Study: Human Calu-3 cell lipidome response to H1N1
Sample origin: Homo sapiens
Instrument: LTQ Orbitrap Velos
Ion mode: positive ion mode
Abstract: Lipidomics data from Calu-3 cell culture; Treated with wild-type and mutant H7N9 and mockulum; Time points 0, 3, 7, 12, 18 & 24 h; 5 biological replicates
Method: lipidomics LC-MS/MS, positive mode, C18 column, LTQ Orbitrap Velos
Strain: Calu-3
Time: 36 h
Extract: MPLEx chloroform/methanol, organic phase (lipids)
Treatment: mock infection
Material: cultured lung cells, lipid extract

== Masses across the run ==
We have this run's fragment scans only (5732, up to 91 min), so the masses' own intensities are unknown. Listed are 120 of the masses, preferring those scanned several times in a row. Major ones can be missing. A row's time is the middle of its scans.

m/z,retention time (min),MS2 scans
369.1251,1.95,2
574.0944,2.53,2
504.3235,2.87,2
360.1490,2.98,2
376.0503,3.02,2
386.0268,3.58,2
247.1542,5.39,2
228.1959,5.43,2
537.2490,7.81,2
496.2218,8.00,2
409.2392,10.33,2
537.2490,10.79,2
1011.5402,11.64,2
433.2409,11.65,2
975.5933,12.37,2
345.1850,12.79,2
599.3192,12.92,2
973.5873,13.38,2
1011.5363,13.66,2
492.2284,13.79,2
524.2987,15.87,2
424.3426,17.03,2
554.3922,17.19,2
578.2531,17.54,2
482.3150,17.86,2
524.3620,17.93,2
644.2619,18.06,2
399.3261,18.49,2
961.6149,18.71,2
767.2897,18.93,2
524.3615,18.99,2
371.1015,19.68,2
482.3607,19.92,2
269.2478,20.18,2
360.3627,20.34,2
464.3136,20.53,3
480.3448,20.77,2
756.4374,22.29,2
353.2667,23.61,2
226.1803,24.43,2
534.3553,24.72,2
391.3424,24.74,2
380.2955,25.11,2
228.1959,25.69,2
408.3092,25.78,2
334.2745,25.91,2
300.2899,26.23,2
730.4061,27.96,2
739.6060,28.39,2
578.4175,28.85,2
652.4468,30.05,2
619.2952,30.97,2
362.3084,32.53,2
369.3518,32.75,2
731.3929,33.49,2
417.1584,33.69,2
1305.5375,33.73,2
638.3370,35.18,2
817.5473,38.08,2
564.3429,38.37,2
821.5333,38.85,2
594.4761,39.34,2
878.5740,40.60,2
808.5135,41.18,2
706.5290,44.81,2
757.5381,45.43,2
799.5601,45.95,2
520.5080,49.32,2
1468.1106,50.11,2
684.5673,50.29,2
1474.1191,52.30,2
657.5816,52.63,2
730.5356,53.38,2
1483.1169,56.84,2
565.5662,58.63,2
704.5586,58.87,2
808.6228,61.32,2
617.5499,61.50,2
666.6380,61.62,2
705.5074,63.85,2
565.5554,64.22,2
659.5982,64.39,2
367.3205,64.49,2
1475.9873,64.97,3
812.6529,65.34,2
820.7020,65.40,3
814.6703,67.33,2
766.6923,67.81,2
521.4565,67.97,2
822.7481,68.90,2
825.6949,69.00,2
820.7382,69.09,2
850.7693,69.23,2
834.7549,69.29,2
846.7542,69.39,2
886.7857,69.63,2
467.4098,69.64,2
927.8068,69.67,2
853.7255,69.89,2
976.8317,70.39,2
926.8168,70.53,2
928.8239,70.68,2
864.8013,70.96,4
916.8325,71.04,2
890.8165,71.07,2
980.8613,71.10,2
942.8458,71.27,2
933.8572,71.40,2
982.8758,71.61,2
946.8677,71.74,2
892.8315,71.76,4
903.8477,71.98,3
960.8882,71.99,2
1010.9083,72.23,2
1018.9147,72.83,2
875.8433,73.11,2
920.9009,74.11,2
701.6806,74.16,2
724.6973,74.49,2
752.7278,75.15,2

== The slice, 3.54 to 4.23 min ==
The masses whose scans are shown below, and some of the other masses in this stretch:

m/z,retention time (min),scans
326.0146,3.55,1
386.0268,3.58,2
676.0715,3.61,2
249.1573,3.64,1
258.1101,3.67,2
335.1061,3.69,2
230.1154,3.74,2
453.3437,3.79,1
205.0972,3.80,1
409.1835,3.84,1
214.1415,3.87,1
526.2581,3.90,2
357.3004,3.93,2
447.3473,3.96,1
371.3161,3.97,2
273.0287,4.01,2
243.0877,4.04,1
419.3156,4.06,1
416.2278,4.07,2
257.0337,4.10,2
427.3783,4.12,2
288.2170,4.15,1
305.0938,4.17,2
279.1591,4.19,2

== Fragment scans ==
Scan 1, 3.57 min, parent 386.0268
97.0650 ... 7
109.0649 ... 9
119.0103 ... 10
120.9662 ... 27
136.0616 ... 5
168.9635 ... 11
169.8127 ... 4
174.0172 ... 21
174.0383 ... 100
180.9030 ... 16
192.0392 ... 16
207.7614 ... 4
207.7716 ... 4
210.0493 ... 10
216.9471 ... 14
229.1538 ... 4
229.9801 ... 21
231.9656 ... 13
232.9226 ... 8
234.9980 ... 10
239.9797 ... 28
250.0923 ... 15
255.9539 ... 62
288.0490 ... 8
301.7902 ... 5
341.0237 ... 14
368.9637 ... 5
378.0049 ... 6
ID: Fragments with one fitting formula: 136.0616 C5H6N5+, 109.0649 C7H9O+, 97.0650 C6H9O+.

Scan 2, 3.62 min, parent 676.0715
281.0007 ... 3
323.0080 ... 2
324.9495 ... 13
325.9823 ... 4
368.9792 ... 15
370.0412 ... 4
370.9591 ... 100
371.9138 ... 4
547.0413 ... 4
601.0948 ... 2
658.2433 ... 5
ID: Not annotated.

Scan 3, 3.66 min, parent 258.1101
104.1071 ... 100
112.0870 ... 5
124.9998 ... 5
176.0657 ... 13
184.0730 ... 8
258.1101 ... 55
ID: Ion formula C8H21NO6P+; adduct and structure open. A better scan would help confirm this.
Peaks:
258.1101 C8H21NO6P+ precursor
184.0730 C5H15NO4P+ loss of C3H6O2
124.9998 C2H6O4P+ loss of C6H15NO2
104.1071 C5H14NO+ loss of C3H7O5P

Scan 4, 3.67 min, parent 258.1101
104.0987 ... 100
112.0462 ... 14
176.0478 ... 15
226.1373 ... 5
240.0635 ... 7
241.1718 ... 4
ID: Ion formula C8H21NO6P+; adduct and structure open. A better scan would help confirm this. Some main peaks are unassigned, so the spectrum may be mixed.

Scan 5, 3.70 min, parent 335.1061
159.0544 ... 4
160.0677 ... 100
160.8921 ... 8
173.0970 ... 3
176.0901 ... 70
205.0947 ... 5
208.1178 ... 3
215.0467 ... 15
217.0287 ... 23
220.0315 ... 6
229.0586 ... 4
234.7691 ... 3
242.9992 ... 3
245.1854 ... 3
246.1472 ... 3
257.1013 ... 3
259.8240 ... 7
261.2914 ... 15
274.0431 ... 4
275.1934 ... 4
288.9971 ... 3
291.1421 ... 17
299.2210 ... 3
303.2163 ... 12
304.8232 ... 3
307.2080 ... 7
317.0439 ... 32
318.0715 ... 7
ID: Ion formula C16H19N2O4S+; adduct and structure open. A better scan would help confirm this.

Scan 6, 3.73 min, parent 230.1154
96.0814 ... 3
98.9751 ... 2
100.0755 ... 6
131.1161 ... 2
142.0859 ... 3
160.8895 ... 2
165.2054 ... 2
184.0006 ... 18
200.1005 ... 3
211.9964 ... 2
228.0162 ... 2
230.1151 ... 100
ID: Fragments with one fitting formula: 100.0755 C5H10NO+, 96.0814 C6H10N+.

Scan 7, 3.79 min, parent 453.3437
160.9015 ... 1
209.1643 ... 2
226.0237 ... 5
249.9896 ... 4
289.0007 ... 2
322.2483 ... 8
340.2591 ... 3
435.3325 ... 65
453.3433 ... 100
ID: Ion C24H45N4O4+, likely [M+H]+ of C24H44N4O4; structure open.
Peaks:
453.3433 C24H45N4O4+ precursor
435.3325 C24H43N4O3+ loss of H2O
340.2591 C18H34N3O3+ loss of C6H11NO
322.2483 C18H32N3O2+ loss of C6H13NO2

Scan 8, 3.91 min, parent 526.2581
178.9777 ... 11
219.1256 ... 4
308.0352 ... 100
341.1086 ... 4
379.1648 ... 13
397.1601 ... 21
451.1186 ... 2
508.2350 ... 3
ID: Ion C25H40N3O7S+, likely [M+H]+ of C25H39N3O7S; structure open. Likely class: Carboxylic acids and derivatives. A better scan would help confirm this.
Peaks:
379.1648 C22H23N2O4+
308.0352 C14H12O6S+•

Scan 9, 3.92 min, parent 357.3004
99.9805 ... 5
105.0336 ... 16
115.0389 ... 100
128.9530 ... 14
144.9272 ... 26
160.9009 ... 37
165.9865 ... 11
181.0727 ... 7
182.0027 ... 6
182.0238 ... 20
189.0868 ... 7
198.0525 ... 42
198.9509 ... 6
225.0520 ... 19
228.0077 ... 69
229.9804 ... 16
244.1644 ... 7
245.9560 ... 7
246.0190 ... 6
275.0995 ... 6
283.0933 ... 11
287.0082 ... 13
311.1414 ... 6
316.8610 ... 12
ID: Best ion formula, uncertain: C21H41O4+. A better scan would help confirm this.

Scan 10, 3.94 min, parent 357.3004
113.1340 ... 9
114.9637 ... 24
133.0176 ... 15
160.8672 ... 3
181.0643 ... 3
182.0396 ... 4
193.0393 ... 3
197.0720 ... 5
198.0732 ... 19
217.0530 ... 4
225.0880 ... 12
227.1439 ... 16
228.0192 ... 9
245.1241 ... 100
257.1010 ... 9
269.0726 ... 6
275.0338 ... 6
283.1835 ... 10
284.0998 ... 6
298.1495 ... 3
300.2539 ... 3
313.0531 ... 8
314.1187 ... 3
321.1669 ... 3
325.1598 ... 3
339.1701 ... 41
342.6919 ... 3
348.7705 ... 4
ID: Best ion formula, uncertain: C21H41O4+. A better scan would help confirm this. Some main peaks are unassigned, so the spectrum may be mixed.

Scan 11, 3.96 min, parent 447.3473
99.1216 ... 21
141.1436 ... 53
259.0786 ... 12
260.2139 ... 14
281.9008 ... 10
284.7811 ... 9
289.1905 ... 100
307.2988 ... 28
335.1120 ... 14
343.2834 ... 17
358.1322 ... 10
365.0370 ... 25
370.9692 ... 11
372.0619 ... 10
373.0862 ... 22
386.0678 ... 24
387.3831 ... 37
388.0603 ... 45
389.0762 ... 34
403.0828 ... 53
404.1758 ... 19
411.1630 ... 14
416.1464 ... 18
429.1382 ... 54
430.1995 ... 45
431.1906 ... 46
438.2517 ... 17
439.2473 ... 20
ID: Best ion formula, uncertain: C28H47O4+. Some main peaks are unassigned, so the spectrum may be mixed.

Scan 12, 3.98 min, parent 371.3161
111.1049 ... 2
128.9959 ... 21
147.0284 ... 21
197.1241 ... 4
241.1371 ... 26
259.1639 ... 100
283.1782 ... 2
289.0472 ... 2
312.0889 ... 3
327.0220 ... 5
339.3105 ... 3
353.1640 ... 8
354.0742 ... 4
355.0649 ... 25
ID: Ion formula C22H43O4+; adduct and structure open. A better scan would help confirm this. Some main peaks are unassigned, so the spectrum may be mixed.

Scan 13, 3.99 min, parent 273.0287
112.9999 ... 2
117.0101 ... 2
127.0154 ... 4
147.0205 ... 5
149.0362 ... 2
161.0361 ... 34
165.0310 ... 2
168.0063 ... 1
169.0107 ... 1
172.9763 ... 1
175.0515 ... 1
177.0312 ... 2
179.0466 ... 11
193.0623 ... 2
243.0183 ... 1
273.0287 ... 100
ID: Reads as metal adduct ion.

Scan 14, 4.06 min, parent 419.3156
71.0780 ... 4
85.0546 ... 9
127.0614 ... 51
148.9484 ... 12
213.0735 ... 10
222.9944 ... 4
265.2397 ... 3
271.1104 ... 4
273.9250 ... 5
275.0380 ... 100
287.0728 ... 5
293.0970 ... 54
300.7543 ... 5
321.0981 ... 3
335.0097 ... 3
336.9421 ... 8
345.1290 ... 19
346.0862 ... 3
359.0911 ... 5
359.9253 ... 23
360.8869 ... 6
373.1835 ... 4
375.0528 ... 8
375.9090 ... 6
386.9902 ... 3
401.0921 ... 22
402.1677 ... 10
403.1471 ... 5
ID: Best ion formula, uncertain: C26H43O4+. A better scan would help confirm this. Some main peaks are unassigned, so the spectrum may be mixed.

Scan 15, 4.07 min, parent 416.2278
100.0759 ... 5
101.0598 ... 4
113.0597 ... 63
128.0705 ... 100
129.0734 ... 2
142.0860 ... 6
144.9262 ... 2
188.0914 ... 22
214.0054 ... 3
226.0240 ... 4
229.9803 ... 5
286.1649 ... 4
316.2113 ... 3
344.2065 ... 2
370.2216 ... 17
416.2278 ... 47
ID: Losses from the precursor: CH2O2 to 370.2216. Candidate ion formulas, none certain: C20H34NO8+, score 0.90. Assuming C20H34NO8+: assigned product ions: 370.2216 C19H32NO6+, 188.0914 C8H14NO4+, 142.0860 C7H12NO2+, 128.0705 C6H10NO2+, 113.0597 C6H9O2+, 101.0598 C5H9O2+, 100.0759 C5H10NO+.

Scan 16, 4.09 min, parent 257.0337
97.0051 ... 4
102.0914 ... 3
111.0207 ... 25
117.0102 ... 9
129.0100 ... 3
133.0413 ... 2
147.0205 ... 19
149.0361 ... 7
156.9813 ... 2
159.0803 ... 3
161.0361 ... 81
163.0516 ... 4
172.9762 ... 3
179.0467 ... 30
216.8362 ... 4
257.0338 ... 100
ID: Ion C7H15O6P2+, likely [M+H]+ of C7H14O6P2; structure open.
Peaks:
257.0338 C7H15O6P2+ precursor
163.0516 C6H12O3P+ loss of CH3O3P
161.0361 C6H10O3P+ loss of CH5O3P
149.0361 C5H10O3P+ loss of C2H5O3P
147.0205 C5H8O3P+ loss of C2H7O3P
111.0207 C2H8O3P+ loss of C5H7O3P
97.0051 CH6O3P+ loss of C6H9O3P
Structure candidates for C7H14O6P2 [M+H]+, most likely first:
COP1OCC2(CO1)COP(OC)OC2: 0.10
CP1(=O)OCC2(CO1)COP(C)(=O)OC2: 0.10
COC1OP(OC)OCC12COPOC2: 0.05
something else: 0.75

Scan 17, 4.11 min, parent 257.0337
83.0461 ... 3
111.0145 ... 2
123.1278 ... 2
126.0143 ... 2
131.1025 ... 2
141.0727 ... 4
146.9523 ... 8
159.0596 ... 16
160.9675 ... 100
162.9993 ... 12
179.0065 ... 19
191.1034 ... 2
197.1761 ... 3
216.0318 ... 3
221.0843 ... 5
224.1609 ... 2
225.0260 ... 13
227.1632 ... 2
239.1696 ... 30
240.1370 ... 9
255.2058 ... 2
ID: Ion formula C7H15O6P2+; adduct and structure open. A better scan would help confirm this. Some main peaks are unassigned, so the spectrum may be mixed.

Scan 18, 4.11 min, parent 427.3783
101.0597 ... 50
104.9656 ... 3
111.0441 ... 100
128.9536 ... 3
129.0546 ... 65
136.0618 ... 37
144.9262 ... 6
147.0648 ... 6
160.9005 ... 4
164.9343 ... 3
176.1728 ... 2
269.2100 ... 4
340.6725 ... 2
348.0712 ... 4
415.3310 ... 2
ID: Ion C26H51O4+, likely [M+H]+ of C26H50O4; structure open.
Peaks:
269.2100 C16H29O3+ loss of C10H22O
147.0648 C6H11O4+
129.0546 C6H9O3+
111.0441 C6H7O2+
101.0597 C5H9O2+
Structure candidates for C26H50O4 [M+H]+, most likely first:
bis(8-methylnonyl) hexanedioate, CC(C)CCCCCCCOC(=O)CCCCC(=O)OCCCCCCCC(C)C: 0.21
didecyl hexanedioate, CCCCCCCCCCOC(=O)CCCCC(=O)OCCCCCCCCCC: 0.08
bis(5-methyl-2-propan-2-ylhexyl) hexanedioate, CC(C)CCC(COC(=O)CCCCC(=O)OCC(CCC(C)C)C(C)C)C(C)C: 0.03
something else: 0.68

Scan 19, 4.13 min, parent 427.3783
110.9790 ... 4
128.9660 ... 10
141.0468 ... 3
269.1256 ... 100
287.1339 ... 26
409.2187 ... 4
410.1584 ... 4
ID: Ion formula C26H51O4+; adduct and structure open. A better scan would help confirm this. Some main peaks are unassigned, so the spectrum may be mixed.

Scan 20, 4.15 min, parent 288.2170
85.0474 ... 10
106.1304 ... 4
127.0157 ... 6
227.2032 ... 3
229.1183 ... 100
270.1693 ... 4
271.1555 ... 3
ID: Best ion formula, uncertain: C15H30NO4+. Some main peaks are unassigned, so the spectrum may be mixed.

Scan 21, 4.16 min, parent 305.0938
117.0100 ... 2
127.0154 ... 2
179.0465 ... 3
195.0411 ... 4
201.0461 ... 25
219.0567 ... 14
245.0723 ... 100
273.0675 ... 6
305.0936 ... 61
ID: Losses from the precursor: C2H4O2 to 245.0723. Candidate ion formulas, none certain: C16H18O4P+, score 0.84; C17H18ClO3+, score 0.10. The first would be C16H17O4P as [M+H]+.

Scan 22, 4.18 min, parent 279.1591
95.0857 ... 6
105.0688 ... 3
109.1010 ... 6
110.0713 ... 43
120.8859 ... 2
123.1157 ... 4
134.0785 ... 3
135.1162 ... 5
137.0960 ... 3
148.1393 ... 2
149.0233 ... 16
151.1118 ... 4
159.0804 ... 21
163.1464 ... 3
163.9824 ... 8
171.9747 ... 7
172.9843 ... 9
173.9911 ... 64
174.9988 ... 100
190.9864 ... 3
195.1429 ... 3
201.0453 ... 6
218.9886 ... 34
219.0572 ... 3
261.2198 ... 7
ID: Best ion formula, uncertain: C16H23O4+.

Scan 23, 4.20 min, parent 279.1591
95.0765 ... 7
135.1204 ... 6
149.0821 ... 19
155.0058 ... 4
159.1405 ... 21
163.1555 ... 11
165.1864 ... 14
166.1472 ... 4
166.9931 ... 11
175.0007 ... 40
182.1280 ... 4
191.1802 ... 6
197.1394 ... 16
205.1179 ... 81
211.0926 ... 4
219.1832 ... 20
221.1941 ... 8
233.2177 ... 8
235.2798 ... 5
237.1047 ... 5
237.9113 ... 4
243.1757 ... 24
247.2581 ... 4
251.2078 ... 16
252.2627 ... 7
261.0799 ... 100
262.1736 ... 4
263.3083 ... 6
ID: Best ion formula, uncertain: C16H23O4+. Some main peaks are unassigned, so the spectrum may be mixed.

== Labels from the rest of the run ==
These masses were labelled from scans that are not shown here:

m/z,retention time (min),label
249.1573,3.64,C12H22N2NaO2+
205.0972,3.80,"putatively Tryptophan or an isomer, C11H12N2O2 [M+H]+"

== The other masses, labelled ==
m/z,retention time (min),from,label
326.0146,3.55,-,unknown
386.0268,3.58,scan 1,unknown
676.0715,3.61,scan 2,unknown
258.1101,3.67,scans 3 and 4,probably C8H21NO6P+
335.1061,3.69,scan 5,probably C16H19N2O4S+
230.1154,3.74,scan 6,unknown
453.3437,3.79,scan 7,probably C24H44N4O4 [M+H]+
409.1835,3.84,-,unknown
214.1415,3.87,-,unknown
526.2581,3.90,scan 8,probably C25H39N3O7S [M+H]+
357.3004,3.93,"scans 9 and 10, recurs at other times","tentatively C21H41O4+ (perhaps background, or a peak's tail)"
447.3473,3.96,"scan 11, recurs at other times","tentatively C28H47O4+ (the spectrum may be mixed) (perhaps background, or a peak's tail)"
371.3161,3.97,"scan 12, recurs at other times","probably C22H43O4+ (the spectrum may be mixed) (perhaps background, or a peak's tail)"
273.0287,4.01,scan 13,probably a metal adduct ion
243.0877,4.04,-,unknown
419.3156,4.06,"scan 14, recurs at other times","tentatively C26H43O4+ (the spectrum may be mixed) (perhaps background, or a peak's tail)"
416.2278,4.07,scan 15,unknown
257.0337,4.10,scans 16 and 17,probably C7H14O6P2 [M+H]+
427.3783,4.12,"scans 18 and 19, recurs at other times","probably C26H50O4 [M+H]+ (perhaps background, or a peak's tail)"
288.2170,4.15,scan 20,tentatively C15H30NO4+ (the spectrum may be mixed)
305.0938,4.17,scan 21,unknown
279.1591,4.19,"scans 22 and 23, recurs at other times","tentatively C16H23O4+ (perhaps background, or a peak's tail)"